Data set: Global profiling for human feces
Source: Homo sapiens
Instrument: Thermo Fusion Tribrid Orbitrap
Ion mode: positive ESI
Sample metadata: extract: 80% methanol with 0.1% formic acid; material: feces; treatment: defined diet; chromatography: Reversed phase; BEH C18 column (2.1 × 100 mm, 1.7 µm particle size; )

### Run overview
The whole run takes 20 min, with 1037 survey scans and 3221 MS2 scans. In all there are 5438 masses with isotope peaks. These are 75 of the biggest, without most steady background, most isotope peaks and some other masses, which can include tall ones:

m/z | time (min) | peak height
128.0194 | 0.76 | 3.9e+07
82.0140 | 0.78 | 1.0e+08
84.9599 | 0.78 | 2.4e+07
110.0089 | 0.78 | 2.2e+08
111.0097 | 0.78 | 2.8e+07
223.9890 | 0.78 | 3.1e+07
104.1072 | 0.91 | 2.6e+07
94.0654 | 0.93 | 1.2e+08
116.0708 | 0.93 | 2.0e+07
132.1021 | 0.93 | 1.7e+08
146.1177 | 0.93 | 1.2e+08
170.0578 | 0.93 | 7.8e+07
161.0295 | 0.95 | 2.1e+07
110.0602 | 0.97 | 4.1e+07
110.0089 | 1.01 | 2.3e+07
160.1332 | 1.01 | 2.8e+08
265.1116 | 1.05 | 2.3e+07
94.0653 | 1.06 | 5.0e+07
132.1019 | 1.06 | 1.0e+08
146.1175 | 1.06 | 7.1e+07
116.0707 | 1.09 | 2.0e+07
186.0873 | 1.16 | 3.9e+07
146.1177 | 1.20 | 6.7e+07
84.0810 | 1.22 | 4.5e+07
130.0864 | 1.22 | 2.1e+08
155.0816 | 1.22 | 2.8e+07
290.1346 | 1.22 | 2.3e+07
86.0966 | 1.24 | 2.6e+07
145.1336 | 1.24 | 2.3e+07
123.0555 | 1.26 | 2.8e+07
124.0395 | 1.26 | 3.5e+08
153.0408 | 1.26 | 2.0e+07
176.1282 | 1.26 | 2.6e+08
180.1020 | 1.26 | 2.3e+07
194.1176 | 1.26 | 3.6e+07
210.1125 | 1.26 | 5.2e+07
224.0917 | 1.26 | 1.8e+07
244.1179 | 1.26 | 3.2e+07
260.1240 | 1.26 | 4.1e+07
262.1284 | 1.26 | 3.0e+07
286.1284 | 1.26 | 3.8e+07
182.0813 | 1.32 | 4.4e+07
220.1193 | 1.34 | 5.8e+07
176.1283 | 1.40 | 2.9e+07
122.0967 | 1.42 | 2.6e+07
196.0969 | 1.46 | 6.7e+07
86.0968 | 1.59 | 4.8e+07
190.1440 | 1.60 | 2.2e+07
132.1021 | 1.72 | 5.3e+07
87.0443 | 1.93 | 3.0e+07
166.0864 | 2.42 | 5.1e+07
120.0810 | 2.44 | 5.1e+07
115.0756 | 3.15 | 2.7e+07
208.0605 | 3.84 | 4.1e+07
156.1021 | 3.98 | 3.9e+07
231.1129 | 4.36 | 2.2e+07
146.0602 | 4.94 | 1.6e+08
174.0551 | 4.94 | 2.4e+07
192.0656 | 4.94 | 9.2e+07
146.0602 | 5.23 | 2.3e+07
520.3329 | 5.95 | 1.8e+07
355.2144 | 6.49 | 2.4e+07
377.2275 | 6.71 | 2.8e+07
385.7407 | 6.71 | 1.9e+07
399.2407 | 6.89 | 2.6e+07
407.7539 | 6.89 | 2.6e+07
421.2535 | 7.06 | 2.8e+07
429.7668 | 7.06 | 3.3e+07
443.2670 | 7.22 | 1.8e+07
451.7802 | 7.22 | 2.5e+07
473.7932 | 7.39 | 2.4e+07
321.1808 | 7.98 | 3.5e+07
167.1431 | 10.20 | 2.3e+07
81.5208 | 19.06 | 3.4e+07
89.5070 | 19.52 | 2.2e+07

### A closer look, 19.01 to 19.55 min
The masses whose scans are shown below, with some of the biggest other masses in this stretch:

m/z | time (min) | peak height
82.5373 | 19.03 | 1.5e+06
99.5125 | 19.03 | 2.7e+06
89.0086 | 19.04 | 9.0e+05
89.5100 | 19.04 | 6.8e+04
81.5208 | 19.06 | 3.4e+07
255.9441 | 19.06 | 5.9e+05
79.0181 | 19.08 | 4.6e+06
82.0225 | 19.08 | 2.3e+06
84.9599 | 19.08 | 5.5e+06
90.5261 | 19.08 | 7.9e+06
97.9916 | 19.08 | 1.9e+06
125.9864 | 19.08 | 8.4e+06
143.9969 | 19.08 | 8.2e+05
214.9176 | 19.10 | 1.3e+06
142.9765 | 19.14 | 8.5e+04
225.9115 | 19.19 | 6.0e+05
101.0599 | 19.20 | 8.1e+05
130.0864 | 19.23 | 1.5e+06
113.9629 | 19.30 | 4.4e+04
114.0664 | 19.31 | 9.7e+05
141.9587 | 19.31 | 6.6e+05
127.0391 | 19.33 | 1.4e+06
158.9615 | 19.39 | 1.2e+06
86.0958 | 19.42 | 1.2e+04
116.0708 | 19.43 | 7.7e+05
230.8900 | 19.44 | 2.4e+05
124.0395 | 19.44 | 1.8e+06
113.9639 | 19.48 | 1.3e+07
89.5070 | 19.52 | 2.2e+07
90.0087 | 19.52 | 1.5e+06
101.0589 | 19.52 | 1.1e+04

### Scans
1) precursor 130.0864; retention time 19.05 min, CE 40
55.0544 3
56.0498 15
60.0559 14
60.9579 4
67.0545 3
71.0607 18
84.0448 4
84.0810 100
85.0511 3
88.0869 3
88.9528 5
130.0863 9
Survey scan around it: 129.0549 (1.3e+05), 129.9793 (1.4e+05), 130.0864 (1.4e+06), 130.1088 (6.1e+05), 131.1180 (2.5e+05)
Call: C6H12NO2+; most likely C6H11NO2 as [M+H]+. No structure assigned. Class: Carboxylic acids and derivatives.
Assigned peaks: 56.0498 = C3H6N+; 84.0810 = C5H10N+; 130.0863 = precursor
Ranked candidates for C6H11NO2 [M+H]+: Pipecolic acid, O=C(O)C1CCCCN1 0.38; cycloleucine, NC1(C(=O)O)CCCC1 0.04; N-Methyl-L-proline, CN1CCCC1C(=O)O 0.04; something else 0.54

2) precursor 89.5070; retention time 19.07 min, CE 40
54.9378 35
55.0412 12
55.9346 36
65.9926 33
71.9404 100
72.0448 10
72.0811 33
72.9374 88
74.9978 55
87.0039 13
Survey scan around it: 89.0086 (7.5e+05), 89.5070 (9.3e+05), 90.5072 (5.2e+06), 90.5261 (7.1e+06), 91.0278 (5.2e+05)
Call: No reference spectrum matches. No confident formula.

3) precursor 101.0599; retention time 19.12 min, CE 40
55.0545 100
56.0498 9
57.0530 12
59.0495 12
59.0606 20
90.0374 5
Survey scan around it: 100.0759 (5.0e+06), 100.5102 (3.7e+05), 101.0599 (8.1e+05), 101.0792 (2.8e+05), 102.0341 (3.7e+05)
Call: C5H9O2+; most likely C5H8O2 as [M+H]+. No structure assigned.
Assigned peaks: 55.0545 = C4H7+; 59.0495 = C3H7O+
Ranked candidates for C5H8O2 [M+H]+: 5-valerolactone, O=C1CCCCO1 0.43; Gamma-Valerolactone, CC1CCC(=O)O1 0.05; something else 0.52

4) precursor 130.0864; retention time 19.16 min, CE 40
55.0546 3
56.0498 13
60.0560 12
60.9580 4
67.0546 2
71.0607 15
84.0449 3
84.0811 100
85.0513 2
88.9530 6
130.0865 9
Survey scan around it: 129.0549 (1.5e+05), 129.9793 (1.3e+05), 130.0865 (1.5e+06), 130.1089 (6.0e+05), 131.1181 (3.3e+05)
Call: C6H12NO2+; most likely C6H11NO2 as [M+H]+. No structure assigned. Class: Carboxylic acids and derivatives.
Assigned peaks: 56.0498 = C3H6N+; 84.0811 = C5H10N+; 130.0865 = precursor
Ranked candidates for C6H11NO2 [M+H]+: Pipecolic acid, O=C(O)C1CCCCN1 0.38; cycloleucine, NC1(C(=O)O)CCCC1 0.04; N-Methyl-L-proline, CN1CCCC1C(=O)O 0.04; something else 0.54

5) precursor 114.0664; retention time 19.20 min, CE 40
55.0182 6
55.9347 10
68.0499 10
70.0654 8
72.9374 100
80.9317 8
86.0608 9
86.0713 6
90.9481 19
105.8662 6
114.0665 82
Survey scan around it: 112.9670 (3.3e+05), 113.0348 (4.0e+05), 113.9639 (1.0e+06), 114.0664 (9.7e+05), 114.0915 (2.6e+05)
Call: Tentative composition C4H8N3O+. The spectrum may be mixed.

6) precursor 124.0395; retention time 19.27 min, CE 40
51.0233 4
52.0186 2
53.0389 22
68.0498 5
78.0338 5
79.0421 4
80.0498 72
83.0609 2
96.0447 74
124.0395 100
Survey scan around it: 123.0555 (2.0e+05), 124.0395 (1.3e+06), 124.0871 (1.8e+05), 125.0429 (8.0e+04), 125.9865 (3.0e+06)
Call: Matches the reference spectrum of nicotinic acid. Formula C6H5NO2, ion [M+H]+, structure O=C(O)c1cccnc1. The isomer Isonicotinic acid (O=C(O)c1ccncc1) fits about as well. Belongs to Organoheterocyclic compounds / Pyridines and derivatives.
Assigned peaks: 52.0186 = C3H2N+; 53.0389 = C4H5+; 68.0498 = C4H6N+; 78.0338 = C5H4N+; 80.0498 = C5H6N+; 96.0447 = C5H6NO+; 124.0395 = precursor

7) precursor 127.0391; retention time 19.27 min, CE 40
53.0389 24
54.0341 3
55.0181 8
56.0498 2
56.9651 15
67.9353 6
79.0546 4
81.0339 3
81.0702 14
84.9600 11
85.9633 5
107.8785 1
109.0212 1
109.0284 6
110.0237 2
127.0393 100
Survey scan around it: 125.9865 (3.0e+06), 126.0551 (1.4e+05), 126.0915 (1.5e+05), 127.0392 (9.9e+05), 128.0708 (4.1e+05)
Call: The ion is C6H7O3+.

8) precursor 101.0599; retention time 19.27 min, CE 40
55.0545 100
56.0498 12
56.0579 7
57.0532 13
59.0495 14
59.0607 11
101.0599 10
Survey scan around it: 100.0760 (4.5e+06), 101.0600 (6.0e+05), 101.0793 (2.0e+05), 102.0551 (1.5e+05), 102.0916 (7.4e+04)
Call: C5H9O2+; most likely C5H8O2 as [M+H]+. No structure assigned.
Assigned peaks: 55.0545 = C4H7+; 59.0495 = C3H7O+; 101.0599 = precursor
Ranked candidates for C5H8O2 [M+H]+: 5-valerolactone, O=C1CCCCO1 0.44; Gamma-Valerolactone, CC1CCC(=O)O1 0.05; something else 0.51

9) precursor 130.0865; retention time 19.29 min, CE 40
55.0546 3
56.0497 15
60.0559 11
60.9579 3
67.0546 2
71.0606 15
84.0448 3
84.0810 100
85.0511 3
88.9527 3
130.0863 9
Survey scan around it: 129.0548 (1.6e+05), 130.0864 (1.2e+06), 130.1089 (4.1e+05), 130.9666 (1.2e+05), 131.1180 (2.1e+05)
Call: C6H12NO2+; most likely C6H11NO2 as [M+H]+. No structure assigned. Class: Carboxylic acids and derivatives.
Assigned peaks: 56.0497 = C3H6N+; 84.0810 = C5H10N+; 130.0863 = precursor
Ranked candidates for C6H11NO2 [M+H]+: Pipecolic acid, O=C(O)C1CCCCN1 0.38; cycloleucine, NC1(C(=O)O)CCCC1 0.04; N-Methyl-L-proline, CN1CCCC1C(=O)O 0.04; something else 0.54

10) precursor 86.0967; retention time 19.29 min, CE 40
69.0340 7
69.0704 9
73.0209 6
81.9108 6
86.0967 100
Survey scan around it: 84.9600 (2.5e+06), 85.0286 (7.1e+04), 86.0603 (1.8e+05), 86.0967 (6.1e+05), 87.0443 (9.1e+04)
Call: The ion is C5H12N+.

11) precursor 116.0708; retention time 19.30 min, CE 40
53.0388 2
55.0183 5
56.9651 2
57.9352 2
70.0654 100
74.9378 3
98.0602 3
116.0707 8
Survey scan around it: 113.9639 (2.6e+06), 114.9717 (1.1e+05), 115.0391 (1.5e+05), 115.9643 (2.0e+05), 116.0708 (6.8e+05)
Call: C5H10NO2+; most likely C5H9NO2 as [M+H]+. No structure assigned.
Assigned peaks: 55.0183 = C3H3O+; 70.0654 = C4H8N+; 116.0707 = precursor
Ranked candidates for C5H9NO2 [M+H]+: Proline, O=C(O)C1CCCN1 0.48; 4-iminopentanoic acid, CC(=N)CCC(=O)O 0.06; something else 0.46

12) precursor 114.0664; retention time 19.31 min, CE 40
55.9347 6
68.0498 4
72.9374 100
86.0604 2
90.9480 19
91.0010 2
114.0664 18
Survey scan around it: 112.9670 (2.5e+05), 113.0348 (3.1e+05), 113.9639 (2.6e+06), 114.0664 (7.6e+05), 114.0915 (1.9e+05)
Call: Tentative composition C4H8N3O+. Some main peaks are unassigned, so the spectrum may be mixed. The spectrum may be mixed.

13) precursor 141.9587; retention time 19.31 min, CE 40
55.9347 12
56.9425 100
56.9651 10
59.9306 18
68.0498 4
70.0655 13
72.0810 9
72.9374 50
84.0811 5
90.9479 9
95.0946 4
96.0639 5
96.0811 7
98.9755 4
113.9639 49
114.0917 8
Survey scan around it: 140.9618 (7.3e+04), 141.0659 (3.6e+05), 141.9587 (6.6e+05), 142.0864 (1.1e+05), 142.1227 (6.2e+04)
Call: Reads as inorganic or metal-containing ion.

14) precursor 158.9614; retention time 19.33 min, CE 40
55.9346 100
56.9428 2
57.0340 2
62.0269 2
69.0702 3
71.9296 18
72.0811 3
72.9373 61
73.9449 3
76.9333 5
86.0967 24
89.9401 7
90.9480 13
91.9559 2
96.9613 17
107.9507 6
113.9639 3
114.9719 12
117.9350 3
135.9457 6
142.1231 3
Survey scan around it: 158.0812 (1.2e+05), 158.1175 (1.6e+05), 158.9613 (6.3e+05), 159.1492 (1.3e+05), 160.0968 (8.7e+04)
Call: Reads as salt cluster ion.

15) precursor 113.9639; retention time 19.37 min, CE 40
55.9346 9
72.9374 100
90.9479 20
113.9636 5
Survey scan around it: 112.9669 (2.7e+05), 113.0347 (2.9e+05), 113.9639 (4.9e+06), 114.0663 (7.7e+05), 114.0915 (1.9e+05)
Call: Reads as iron adduct ion (FeC2H4NO+).

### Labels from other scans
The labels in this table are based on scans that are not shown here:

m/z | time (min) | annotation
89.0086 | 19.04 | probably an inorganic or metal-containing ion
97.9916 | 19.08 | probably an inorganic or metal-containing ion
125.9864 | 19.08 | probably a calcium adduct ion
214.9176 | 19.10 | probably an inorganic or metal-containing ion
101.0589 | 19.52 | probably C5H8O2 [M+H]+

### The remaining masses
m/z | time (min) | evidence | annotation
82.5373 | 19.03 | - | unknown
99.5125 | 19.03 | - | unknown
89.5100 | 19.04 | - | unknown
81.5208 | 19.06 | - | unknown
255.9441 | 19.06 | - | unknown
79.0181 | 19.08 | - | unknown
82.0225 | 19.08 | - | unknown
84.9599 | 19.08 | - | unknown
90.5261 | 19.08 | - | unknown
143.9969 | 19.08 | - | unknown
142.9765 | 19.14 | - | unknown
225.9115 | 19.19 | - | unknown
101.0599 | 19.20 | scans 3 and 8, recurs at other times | probably C5H8O2 [M+H]+ (perhaps background, or a peak's tail)
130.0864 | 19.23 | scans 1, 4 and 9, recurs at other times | probably C6H11NO2 [M+H]+ (perhaps background, or a peak's tail)
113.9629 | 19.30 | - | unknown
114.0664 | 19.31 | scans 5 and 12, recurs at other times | tentatively C4H8N3O+ (the spectrum may be mixed) (perhaps background, or a peak's tail)
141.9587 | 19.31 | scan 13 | probably an inorganic or metal-containing ion
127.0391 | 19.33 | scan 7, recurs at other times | probably C6H7O3+ (perhaps background, or a peak's tail)
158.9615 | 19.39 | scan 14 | probably a salt cluster ion
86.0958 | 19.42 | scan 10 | probably C5H12N+
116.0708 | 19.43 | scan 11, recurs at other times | probably C5H9NO2 [M+H]+ (perhaps background, or a peak's tail)
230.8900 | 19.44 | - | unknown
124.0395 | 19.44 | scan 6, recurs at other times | putatively nicotinic acid or an isomer, C6H5NO2 [M+H]+ (perhaps background, or a peak's tail)
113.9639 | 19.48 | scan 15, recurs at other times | probably an iron adduct ion (perhaps background, or a peak's tail)
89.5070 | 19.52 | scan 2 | unknown
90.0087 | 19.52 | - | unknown